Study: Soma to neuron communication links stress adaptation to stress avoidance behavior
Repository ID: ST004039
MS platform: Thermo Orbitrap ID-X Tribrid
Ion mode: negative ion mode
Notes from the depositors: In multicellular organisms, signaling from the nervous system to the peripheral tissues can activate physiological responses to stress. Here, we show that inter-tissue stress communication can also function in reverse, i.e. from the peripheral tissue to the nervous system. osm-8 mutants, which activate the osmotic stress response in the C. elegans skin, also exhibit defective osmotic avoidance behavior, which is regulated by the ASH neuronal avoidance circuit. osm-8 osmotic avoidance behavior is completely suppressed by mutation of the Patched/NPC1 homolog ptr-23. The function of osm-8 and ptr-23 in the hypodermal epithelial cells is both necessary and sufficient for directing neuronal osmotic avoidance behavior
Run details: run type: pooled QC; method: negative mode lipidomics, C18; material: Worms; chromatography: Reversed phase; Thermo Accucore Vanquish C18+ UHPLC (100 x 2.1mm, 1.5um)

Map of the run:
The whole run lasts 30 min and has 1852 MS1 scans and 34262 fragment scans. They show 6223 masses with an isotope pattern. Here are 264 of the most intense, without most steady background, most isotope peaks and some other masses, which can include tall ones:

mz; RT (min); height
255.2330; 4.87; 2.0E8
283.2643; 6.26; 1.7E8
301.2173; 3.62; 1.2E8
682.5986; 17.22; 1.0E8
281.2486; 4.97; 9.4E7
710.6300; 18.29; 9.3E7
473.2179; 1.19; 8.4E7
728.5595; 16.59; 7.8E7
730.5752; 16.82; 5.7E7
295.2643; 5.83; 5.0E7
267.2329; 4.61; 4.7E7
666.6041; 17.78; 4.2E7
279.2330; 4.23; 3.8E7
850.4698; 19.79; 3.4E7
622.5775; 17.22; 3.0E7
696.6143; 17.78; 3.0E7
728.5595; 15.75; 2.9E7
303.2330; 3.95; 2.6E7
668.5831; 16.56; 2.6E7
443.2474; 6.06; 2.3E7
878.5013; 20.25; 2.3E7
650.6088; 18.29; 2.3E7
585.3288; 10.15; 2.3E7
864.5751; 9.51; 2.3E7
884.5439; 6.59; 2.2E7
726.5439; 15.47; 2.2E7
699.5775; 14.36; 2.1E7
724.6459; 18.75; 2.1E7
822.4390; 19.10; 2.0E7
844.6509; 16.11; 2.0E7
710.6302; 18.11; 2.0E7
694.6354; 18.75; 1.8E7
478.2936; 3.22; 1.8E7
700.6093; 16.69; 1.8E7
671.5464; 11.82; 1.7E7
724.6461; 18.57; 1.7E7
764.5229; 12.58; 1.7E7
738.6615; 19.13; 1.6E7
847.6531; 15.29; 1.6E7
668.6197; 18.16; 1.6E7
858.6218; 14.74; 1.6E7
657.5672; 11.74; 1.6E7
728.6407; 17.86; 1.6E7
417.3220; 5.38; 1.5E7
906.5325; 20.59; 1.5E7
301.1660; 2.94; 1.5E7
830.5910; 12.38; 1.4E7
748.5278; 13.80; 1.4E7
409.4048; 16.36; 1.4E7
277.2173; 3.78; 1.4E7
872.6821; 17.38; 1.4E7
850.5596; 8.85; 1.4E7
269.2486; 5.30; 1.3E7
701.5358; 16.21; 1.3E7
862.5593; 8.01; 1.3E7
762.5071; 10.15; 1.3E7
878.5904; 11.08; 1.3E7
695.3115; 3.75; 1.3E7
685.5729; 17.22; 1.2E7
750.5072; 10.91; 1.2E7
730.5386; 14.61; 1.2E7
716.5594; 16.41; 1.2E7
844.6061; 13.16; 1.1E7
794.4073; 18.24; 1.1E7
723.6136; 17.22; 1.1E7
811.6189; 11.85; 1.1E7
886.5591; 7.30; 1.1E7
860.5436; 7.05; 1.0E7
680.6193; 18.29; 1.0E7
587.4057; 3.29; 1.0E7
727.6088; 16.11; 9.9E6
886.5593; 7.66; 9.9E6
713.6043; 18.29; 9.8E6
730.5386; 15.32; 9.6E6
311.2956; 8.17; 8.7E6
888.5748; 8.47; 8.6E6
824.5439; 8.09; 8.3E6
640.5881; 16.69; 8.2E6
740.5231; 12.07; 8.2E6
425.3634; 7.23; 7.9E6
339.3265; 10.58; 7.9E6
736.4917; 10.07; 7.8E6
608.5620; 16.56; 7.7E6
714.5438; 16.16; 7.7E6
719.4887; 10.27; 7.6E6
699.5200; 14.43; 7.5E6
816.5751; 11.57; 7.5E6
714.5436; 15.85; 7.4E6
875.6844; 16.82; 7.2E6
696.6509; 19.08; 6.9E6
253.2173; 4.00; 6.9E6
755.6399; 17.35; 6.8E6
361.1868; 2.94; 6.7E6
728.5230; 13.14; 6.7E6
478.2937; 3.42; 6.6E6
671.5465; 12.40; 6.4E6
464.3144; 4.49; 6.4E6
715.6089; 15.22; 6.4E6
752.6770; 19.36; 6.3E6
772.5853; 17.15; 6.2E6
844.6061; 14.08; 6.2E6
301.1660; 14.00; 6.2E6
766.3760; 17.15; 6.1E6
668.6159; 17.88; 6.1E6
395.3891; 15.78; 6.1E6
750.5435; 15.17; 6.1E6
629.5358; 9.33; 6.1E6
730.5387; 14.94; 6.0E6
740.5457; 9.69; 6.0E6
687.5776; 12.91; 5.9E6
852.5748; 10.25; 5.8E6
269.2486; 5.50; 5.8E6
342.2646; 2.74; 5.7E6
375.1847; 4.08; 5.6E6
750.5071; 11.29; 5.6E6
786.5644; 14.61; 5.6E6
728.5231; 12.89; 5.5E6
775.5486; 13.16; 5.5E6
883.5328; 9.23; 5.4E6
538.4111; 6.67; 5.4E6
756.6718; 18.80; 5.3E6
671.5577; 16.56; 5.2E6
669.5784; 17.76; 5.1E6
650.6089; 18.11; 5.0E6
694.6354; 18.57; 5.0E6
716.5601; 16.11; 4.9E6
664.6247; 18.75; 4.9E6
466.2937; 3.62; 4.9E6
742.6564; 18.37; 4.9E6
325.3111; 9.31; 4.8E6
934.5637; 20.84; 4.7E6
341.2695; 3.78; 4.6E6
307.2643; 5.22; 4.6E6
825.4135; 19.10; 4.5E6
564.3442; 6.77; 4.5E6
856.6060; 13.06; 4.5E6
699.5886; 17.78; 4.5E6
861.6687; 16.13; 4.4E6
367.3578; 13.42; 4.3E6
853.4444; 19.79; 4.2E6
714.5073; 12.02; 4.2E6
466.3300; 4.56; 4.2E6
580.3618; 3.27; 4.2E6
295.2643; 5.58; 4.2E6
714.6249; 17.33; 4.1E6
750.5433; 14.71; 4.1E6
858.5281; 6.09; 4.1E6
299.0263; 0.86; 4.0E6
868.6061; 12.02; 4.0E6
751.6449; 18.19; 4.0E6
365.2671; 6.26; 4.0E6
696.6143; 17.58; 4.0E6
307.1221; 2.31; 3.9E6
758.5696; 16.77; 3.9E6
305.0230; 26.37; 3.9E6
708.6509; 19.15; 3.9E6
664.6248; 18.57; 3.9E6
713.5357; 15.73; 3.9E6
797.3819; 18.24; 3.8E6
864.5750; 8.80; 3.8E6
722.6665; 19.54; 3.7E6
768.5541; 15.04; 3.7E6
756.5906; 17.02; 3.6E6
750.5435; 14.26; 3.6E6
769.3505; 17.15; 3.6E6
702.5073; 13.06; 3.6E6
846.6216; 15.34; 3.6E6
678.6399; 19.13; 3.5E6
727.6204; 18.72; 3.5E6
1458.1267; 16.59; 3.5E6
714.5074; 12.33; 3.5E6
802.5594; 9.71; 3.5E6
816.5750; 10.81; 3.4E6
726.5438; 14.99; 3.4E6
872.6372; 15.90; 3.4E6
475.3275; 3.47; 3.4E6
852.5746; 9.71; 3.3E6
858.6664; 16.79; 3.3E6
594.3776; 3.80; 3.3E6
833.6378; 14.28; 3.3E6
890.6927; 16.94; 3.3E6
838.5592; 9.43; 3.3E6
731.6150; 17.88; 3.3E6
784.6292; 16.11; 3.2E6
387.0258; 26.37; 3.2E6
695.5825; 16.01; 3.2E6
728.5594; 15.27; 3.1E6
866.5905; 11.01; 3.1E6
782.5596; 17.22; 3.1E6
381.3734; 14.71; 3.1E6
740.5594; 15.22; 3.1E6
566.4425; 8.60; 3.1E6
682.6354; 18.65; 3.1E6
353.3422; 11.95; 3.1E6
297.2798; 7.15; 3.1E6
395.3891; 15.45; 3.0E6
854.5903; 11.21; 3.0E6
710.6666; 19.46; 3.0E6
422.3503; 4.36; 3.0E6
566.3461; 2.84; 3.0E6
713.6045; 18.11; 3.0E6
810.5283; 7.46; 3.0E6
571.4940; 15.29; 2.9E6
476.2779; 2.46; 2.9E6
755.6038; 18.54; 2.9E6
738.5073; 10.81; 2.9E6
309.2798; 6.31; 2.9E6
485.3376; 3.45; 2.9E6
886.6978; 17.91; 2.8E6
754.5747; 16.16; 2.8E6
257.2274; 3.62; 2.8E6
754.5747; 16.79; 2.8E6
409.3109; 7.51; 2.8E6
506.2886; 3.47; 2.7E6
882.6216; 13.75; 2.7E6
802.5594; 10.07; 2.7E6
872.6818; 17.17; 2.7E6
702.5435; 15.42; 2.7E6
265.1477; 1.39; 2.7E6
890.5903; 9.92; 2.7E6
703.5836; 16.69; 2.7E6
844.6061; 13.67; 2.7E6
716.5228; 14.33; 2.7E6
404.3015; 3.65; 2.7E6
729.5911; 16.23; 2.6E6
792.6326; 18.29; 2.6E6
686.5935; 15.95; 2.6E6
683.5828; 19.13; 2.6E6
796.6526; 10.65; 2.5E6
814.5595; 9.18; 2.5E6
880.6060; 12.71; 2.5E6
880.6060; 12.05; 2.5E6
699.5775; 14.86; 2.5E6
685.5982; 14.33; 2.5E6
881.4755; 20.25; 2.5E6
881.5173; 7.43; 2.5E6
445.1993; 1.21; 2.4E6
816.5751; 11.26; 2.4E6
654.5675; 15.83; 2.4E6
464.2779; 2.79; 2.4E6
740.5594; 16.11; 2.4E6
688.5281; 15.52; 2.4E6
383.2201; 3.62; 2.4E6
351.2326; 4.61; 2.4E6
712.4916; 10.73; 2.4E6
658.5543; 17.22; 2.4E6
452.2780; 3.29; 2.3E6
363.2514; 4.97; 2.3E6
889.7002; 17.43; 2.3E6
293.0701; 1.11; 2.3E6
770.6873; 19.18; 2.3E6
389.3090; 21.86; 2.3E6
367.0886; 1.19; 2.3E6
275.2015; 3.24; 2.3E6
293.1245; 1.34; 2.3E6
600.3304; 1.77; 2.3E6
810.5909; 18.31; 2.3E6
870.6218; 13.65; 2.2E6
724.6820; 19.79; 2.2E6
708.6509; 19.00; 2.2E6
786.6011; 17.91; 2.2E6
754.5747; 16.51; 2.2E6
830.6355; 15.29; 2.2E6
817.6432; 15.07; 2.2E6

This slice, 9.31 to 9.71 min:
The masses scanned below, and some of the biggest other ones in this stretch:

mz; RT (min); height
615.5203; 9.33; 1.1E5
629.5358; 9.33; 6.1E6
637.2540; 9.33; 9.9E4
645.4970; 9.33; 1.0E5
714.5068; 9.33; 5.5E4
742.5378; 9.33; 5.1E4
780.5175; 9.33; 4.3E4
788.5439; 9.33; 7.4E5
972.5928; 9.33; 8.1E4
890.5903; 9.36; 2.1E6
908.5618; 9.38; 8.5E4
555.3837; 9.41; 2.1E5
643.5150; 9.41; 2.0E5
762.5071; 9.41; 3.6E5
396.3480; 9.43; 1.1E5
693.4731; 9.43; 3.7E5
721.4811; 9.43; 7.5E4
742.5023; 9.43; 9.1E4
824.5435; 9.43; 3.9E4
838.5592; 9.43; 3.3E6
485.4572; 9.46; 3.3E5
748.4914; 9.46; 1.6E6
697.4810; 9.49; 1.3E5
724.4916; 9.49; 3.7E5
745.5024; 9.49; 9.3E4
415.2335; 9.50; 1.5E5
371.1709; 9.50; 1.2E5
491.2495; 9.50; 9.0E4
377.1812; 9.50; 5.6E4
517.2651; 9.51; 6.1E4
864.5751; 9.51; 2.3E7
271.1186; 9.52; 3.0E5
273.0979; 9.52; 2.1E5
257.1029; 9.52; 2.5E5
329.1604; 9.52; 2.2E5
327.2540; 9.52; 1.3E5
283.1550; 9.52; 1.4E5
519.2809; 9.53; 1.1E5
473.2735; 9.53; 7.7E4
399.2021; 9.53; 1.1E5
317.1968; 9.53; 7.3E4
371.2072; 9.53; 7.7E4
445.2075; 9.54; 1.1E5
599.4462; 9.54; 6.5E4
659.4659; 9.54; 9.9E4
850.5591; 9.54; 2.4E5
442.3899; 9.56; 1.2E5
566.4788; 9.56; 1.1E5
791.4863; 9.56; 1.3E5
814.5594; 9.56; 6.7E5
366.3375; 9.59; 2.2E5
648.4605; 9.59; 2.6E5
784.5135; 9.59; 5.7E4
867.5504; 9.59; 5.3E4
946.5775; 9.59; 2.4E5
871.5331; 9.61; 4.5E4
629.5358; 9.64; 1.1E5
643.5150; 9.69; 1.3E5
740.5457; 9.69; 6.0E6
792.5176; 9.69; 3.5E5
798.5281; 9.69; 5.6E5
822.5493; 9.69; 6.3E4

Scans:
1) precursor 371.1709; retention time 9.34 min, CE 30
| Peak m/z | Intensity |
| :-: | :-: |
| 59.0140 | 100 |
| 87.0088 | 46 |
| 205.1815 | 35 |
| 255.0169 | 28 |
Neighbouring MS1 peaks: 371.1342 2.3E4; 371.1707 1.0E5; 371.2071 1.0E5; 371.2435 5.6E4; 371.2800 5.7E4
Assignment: The ion is C18H27O8-. (p = 0.90).
Peak assignments: 59.0140 C2H3O2-; 87.0088 C3H3O3-

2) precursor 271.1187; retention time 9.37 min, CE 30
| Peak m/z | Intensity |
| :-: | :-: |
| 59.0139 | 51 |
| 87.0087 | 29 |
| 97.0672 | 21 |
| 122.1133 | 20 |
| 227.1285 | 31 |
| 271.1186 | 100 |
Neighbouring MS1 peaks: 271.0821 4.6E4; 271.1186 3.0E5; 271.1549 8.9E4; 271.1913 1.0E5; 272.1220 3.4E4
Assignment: The ion is C13H19O6-. (p = 0.92).
Peak assignments: 59.0139 C2H3O2-; 87.0087 C3H3O3-; 227.1285 C12H19O4- loss of CO2; 271.1186 C13H19O6- precursor

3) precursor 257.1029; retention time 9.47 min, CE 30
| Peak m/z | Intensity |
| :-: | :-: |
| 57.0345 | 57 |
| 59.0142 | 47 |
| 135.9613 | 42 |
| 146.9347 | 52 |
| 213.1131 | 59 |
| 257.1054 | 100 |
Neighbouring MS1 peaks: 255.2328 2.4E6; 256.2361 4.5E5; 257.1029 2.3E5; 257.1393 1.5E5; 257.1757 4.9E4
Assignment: The ion is C12H17O6-. (p = 0.97).
Peak assignments: 57.0345 C3H5O-; 59.0142 C2H3O2-; 213.1131 C11H17O4- loss of CO2; 257.1054 C12H17O6- precursor

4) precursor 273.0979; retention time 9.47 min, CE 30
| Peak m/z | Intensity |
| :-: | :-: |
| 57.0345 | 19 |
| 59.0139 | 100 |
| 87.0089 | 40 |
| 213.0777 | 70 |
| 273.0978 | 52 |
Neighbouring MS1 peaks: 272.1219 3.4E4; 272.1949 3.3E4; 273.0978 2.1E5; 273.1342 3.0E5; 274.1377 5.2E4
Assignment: The ion is C12H17O7-. (p = 0.99).
Peak assignments: 57.0345 C3H5O-; 59.0139 C2H3O2-; 87.0089 C3H3O3-; 213.0777 C10H13O5- loss of C2H4O2; 273.0978 C12H17O7- precursor

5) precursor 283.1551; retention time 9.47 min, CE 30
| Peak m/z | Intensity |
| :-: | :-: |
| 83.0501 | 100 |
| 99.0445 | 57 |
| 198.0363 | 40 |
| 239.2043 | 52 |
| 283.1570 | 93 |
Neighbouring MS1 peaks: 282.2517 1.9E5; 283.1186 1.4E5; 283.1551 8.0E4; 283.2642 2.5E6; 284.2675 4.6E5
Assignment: The ion is C15H23O5-. (p = 0.93).
Peak assignments: 83.0501 C5H7O-; 99.0445 C5H7O2-; 283.1570 C15H23O5- precursor

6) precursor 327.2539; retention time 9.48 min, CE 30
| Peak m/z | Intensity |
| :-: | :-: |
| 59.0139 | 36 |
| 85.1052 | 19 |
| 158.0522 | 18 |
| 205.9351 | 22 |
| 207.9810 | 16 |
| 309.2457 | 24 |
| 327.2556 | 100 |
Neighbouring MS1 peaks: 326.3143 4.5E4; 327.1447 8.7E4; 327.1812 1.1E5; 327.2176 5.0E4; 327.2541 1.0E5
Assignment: Best ion formula, uncertain: C19H35O4-. The spectrum may be mixed.

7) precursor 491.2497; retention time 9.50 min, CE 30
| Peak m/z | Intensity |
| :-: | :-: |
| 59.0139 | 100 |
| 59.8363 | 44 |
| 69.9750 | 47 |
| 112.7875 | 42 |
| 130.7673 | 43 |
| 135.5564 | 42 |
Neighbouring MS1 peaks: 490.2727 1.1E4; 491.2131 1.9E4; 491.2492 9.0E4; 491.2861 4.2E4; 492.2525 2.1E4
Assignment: Best ion formula, uncertain: C23H39O11-. A better scan would help confirm this. Some main peaks are unassigned, so the spectrum may be mixed.

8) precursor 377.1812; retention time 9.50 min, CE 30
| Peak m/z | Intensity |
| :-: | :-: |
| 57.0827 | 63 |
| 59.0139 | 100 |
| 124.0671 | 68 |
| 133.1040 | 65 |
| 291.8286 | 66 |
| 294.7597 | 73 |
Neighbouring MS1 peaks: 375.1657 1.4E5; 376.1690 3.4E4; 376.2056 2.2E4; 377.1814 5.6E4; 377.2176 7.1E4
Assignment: Best ion formula, uncertain: C17H29O9-. A better scan would help confirm this. Some main peaks are unassigned, so the spectrum may be mixed. The spectrum may be mixed.

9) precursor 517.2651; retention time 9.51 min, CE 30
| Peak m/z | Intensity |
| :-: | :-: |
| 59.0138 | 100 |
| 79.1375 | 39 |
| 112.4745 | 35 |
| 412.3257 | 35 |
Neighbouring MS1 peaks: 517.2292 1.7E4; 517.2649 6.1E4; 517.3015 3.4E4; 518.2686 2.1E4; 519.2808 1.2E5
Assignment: Best ion formula, uncertain: C25H41O11-. Another ion of the same compound would help confirm this. Some main peaks are unassigned, so the spectrum may be mixed.

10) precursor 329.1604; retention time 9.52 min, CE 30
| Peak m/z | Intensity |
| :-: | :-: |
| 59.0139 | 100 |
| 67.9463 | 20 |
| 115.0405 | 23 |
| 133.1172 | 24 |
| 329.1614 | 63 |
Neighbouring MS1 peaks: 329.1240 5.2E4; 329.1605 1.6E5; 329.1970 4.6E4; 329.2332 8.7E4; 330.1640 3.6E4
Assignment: Best ion formula, uncertain: C16H25O7-. (p = 0.85) The spectrum may be mixed.
Peak assignments: 59.0139 C2H3O2-; 115.0405 C5H7O3-; 329.1614 C16H25O7- precursor

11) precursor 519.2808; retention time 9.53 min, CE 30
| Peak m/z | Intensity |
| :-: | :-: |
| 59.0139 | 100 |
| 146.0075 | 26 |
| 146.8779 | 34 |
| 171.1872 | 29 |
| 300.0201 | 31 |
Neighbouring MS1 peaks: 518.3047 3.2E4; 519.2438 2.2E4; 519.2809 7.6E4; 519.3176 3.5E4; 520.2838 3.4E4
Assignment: Best ion formula, uncertain: C25H43O11-. A better scan would help confirm this.

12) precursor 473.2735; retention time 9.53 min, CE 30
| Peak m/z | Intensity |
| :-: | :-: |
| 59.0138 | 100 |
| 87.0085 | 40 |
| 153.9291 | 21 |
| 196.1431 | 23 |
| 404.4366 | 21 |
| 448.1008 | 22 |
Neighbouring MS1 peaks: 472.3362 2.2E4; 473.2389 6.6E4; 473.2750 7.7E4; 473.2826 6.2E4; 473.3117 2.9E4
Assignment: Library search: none. No formula scored well. The spectrum may be mixed.

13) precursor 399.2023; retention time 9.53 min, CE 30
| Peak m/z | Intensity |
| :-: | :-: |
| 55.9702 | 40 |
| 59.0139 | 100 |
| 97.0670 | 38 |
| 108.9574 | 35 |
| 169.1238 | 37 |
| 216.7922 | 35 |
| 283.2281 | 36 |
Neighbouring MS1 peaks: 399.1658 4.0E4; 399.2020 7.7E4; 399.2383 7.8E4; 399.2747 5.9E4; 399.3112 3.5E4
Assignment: The ion is C20H31O8-. A better scan would help confirm this. (p = 0.94) The spectrum may be mixed.
Peak assignments: 59.0139 C2H3O2-; 169.1238 C10H17O2-; 283.2281 C17H31O3-

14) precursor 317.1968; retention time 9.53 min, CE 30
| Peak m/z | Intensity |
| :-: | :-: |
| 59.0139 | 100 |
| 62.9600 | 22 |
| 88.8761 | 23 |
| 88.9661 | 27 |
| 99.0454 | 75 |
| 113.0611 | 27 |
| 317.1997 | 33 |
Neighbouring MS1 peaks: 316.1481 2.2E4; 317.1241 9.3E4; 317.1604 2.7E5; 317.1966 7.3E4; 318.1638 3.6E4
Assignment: The ion is C16H29O6-. A better scan would help confirm this. (p = 0.96) The spectrum may be mixed.
Peak assignments: 59.0139 C2H3O2-; 99.0454 C5H7O2-; 113.0611 C6H9O2-; 317.1997 C16H29O6- precursor

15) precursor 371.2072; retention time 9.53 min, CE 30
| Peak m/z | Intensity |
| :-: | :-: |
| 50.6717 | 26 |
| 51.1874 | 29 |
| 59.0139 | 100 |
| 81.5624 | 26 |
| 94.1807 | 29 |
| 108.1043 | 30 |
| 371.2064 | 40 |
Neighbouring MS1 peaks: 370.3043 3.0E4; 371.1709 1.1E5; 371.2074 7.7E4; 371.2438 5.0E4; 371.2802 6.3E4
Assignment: The ion is C19H31O7-. A better scan would help confirm this. The spectrum may be mixed.

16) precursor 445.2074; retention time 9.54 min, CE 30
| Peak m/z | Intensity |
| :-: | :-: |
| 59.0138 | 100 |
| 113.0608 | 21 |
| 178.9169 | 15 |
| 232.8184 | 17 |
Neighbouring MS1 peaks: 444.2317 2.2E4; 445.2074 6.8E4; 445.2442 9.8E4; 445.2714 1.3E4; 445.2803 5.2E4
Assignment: The ion is C21H33O10-. A better scan would help confirm this. (p = 0.97) The spectrum may be mixed.
Peak assignments: 59.0138 C2H3O2-; 113.0608 C6H9O2-

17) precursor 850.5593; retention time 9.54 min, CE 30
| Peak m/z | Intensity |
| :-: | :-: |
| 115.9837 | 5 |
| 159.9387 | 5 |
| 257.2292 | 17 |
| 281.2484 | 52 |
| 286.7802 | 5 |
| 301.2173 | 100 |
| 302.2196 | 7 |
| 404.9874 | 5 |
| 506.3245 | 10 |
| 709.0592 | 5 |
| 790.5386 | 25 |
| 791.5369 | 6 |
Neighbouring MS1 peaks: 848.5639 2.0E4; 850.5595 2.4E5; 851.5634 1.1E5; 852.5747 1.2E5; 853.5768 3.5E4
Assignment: PC 18:1_20:5, C46H80NO8P, [M+HCOO]-; phosphatidylcholine by its class-specific fragments. Chain lengths come from the fragments; sn-positions and double-bond positions are open.
Peak assignments: 281.2484 C18H33O2-; 301.2173 C20H29O2-; 506.3245 C25H49NO7P-; 790.5386 C45H77NO8P- loss of C2H4O2

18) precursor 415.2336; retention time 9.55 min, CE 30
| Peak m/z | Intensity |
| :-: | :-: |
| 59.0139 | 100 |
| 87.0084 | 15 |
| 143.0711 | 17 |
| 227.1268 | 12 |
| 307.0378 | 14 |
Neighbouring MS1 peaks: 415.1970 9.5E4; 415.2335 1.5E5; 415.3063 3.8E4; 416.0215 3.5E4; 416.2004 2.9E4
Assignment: The ion is C21H35O8-. A better scan would help confirm this. (p = 0.96) The spectrum may be mixed.
Peak assignments: 59.0139 C2H3O2-; 87.0084 C3H3O3-; 143.0711 C7H11O3-

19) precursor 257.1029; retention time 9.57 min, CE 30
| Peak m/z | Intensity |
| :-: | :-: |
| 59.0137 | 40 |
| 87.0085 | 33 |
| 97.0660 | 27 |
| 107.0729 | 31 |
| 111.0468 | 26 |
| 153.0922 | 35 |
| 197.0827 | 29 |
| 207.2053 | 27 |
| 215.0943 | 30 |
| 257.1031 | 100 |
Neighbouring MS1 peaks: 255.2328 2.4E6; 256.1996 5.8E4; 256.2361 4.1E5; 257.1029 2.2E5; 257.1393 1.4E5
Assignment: Best ion formula, uncertain: C12H17O6-. (p = 0.81) The spectrum may be mixed.
Peak assignments: 59.0137 C2H3O2-; 87.0085 C3H3O3-; 97.0660 C6H9O-; 153.0922 C9H13O2-; 197.0827 C10H13O4- loss of C2H4O2; 257.1031 C12H17O6- precursor

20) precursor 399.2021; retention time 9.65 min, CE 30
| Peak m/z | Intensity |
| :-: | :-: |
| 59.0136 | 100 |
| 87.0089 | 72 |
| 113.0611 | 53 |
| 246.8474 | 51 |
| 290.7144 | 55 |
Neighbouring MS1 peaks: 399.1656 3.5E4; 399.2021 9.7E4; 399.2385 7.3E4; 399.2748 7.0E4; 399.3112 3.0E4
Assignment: The ion is C20H31O8-. (p = 0.94).
Peak assignments: 59.0136 C2H3O2-; 87.0089 C3H3O3-; 113.0611 C6H9O2-

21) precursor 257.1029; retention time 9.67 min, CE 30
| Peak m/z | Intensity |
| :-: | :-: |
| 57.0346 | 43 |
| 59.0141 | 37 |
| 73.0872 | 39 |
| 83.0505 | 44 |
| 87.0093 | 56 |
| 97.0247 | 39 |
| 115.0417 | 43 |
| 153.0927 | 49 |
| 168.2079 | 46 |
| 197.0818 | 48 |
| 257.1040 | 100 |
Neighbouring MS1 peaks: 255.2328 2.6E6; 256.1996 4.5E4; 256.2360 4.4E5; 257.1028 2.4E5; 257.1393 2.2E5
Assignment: The ion is C12H17O6-. (p = 0.95).
Peak assignments: 57.0346 C3H5O-; 59.0141 C2H3O2-; 83.0505 C5H7O-; 87.0093 C3H3O3-; 153.0927 C9H13O2-; 197.0818 C10H13O4- loss of C2H4O2; 257.1040 C12H17O6- precursor

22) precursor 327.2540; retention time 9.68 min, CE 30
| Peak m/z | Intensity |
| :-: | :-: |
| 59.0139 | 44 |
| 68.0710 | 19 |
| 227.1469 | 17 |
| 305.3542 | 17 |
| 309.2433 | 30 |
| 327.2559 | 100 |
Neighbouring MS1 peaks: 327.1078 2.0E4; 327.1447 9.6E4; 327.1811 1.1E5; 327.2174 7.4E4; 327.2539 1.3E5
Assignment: The ion is C19H35O4-. (p = 0.94).
Peak assignments: 59.0139 C2H3O2-; 309.2433 C19H33O3- loss of H2O; 327.2559 C19H35O4- precursor

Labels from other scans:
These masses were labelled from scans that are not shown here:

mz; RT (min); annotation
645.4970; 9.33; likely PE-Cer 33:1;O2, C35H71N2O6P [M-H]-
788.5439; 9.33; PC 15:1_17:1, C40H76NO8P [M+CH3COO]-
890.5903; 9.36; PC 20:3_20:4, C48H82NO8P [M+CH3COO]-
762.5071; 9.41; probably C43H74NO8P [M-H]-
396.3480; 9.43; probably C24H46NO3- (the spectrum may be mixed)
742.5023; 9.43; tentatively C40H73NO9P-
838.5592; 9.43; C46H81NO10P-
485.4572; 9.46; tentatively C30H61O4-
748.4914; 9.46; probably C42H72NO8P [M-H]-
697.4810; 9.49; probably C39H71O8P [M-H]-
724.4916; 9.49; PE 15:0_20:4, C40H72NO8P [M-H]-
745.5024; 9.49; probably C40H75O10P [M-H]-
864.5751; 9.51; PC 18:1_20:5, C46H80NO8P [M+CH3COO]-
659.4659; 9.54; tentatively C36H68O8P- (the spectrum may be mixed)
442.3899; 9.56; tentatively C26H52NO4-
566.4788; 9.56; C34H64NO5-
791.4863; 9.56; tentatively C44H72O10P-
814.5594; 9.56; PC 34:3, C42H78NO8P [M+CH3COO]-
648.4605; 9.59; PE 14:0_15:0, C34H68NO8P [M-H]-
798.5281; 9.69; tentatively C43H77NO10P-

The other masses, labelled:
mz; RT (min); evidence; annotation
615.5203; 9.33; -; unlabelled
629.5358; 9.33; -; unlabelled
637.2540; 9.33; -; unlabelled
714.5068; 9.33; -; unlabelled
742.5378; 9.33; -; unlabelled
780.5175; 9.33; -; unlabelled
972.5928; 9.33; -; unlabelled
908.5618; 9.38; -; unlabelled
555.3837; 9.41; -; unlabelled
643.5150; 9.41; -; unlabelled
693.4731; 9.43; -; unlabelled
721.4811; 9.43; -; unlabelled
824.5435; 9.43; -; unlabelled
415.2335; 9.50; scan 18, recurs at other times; probably C21H35O8- (the spectrum may be mixed) (perhaps background, or a peak's tail)
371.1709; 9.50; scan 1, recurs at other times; C18H27O8- (perhaps background, or a peak's tail)
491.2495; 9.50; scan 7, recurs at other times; tentatively C23H39O11- (the spectrum may be mixed) (perhaps background, or a peak's tail)
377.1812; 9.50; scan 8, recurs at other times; tentatively C17H29O9- (the spectrum may be mixed) (perhaps background, or a peak's tail)
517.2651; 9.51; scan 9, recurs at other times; tentatively C25H41O11- (the spectrum may be mixed) (perhaps background, or a peak's tail)
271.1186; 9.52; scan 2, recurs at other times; C13H19O6- (perhaps background, or a peak's tail)
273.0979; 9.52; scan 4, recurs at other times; C12H17O7- (perhaps background, or a peak's tail)
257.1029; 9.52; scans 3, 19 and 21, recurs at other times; C12H17O6- (perhaps background, or a peak's tail)
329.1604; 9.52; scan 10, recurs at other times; tentatively C16H25O7- (the spectrum may be mixed) (perhaps background, or a peak's tail)
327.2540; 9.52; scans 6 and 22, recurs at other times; tentatively C19H35O4- (the spectrum may be mixed) (perhaps background, or a peak's tail)
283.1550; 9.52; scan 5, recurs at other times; C15H23O5- (perhaps background, or a peak's tail)
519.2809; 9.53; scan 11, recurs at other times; tentatively C25H43O11- (perhaps background, or a peak's tail)
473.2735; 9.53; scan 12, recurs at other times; unlabelled (perhaps background, or a peak's tail)
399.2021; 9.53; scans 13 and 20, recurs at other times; probably C20H31O8- (the spectrum may be mixed) (perhaps background, or a peak's tail)
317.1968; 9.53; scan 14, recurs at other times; probably C16H29O6- (the spectrum may be mixed) (perhaps background, or a peak's tail)
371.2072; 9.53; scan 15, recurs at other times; probably C19H31O7- (the spectrum may be mixed) (perhaps background, or a peak's tail)
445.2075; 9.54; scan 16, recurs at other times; probably C21H33O10- (the spectrum may be mixed) (perhaps background, or a peak's tail)
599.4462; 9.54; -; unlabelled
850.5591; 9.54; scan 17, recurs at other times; PC 18:1_20:5, C46H80NO8P [M+HCOO]- (perhaps background, or a peak's tail)
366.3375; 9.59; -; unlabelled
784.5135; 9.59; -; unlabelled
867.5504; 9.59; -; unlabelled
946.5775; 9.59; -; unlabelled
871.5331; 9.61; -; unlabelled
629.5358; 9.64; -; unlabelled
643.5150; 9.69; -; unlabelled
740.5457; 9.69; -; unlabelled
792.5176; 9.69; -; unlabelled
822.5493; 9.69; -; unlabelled